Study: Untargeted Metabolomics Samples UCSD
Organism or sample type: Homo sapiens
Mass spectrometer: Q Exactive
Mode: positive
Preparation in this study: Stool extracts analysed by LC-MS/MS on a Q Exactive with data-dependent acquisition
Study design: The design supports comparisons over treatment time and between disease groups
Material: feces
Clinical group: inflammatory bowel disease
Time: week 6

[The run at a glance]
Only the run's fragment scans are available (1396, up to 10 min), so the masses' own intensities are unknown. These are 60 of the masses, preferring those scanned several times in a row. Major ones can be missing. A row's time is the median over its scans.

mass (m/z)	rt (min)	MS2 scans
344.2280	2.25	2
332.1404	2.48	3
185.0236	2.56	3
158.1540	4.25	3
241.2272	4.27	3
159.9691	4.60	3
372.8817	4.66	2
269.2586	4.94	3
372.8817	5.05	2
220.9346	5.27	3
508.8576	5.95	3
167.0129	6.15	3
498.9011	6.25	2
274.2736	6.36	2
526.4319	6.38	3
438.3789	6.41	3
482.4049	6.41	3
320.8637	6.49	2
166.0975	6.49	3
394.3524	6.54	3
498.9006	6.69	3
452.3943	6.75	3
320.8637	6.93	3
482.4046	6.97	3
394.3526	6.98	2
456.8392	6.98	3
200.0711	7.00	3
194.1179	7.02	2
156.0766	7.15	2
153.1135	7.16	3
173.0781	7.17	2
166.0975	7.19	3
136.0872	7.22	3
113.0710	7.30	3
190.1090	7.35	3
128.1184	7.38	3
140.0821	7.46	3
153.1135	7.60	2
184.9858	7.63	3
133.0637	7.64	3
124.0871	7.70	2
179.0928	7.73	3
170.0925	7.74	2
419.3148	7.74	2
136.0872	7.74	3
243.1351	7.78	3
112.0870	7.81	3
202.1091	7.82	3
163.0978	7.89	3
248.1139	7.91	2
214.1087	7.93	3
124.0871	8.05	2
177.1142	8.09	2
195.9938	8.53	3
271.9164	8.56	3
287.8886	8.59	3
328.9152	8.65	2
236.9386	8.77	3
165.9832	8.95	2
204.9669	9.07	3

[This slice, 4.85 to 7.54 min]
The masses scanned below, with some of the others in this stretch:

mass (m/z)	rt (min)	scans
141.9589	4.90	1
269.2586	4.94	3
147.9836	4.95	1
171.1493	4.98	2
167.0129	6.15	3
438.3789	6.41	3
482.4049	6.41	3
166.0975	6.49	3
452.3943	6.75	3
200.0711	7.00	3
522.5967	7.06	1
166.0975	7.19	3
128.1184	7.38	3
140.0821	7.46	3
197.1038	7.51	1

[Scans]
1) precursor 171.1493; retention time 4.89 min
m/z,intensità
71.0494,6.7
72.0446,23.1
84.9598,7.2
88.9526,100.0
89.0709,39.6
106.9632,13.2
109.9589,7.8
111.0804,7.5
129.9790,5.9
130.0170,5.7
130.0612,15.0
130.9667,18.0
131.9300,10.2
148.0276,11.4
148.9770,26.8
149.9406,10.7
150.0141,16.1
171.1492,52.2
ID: Best ion formula, uncertain: C9H19N2O+. Some main peaks are unassigned, so the spectrum may be mixed.

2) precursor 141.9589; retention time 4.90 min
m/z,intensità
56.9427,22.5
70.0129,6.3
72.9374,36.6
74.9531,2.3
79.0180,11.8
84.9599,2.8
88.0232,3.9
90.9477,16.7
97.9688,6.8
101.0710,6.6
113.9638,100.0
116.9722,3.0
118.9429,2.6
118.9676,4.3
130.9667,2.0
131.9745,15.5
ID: Reads as inorganic or metal-containing ion. (p = 0.80)

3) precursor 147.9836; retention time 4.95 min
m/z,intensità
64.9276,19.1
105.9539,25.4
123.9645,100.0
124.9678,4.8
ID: Reads as inorganic or metal-containing ion. (p = 0.80)

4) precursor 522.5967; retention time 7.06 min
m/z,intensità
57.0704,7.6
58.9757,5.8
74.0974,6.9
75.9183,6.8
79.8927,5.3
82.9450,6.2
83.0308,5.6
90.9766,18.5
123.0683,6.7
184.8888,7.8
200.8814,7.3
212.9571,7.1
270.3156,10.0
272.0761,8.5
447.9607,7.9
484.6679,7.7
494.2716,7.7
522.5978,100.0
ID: Best ion formula, uncertain: C36H76N+. This scan alone may not settle the call.

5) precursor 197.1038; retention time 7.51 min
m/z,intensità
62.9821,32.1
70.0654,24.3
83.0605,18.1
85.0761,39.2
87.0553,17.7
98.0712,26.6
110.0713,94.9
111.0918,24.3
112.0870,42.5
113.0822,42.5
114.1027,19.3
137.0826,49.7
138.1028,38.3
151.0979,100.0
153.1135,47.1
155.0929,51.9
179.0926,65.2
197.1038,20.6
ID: Best ion formula, uncertain: C8H13N4O2+. (p = 0.72)

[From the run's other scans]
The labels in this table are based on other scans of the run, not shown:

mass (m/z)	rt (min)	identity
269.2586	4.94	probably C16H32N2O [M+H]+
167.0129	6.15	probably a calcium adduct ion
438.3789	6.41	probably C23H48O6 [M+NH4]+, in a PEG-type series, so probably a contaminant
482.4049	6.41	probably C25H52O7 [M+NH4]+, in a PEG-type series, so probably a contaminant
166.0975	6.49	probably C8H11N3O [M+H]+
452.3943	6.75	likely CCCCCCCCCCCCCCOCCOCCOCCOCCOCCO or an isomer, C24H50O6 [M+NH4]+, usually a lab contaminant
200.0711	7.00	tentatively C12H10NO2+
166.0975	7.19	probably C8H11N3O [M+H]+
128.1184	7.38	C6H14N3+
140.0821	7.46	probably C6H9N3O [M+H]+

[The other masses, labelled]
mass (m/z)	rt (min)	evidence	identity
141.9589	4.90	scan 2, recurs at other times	probably an inorganic or metal-containing ion (perhaps background, or a peak's tail)
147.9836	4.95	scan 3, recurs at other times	probably an inorganic or metal-containing ion (perhaps background, or a peak's tail)
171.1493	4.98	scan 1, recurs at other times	tentatively C9H19N2O+ (the spectrum may be mixed) (perhaps background, or a peak's tail)
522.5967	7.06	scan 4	tentatively C36H76N+
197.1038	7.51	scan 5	tentatively C8H13N4O2+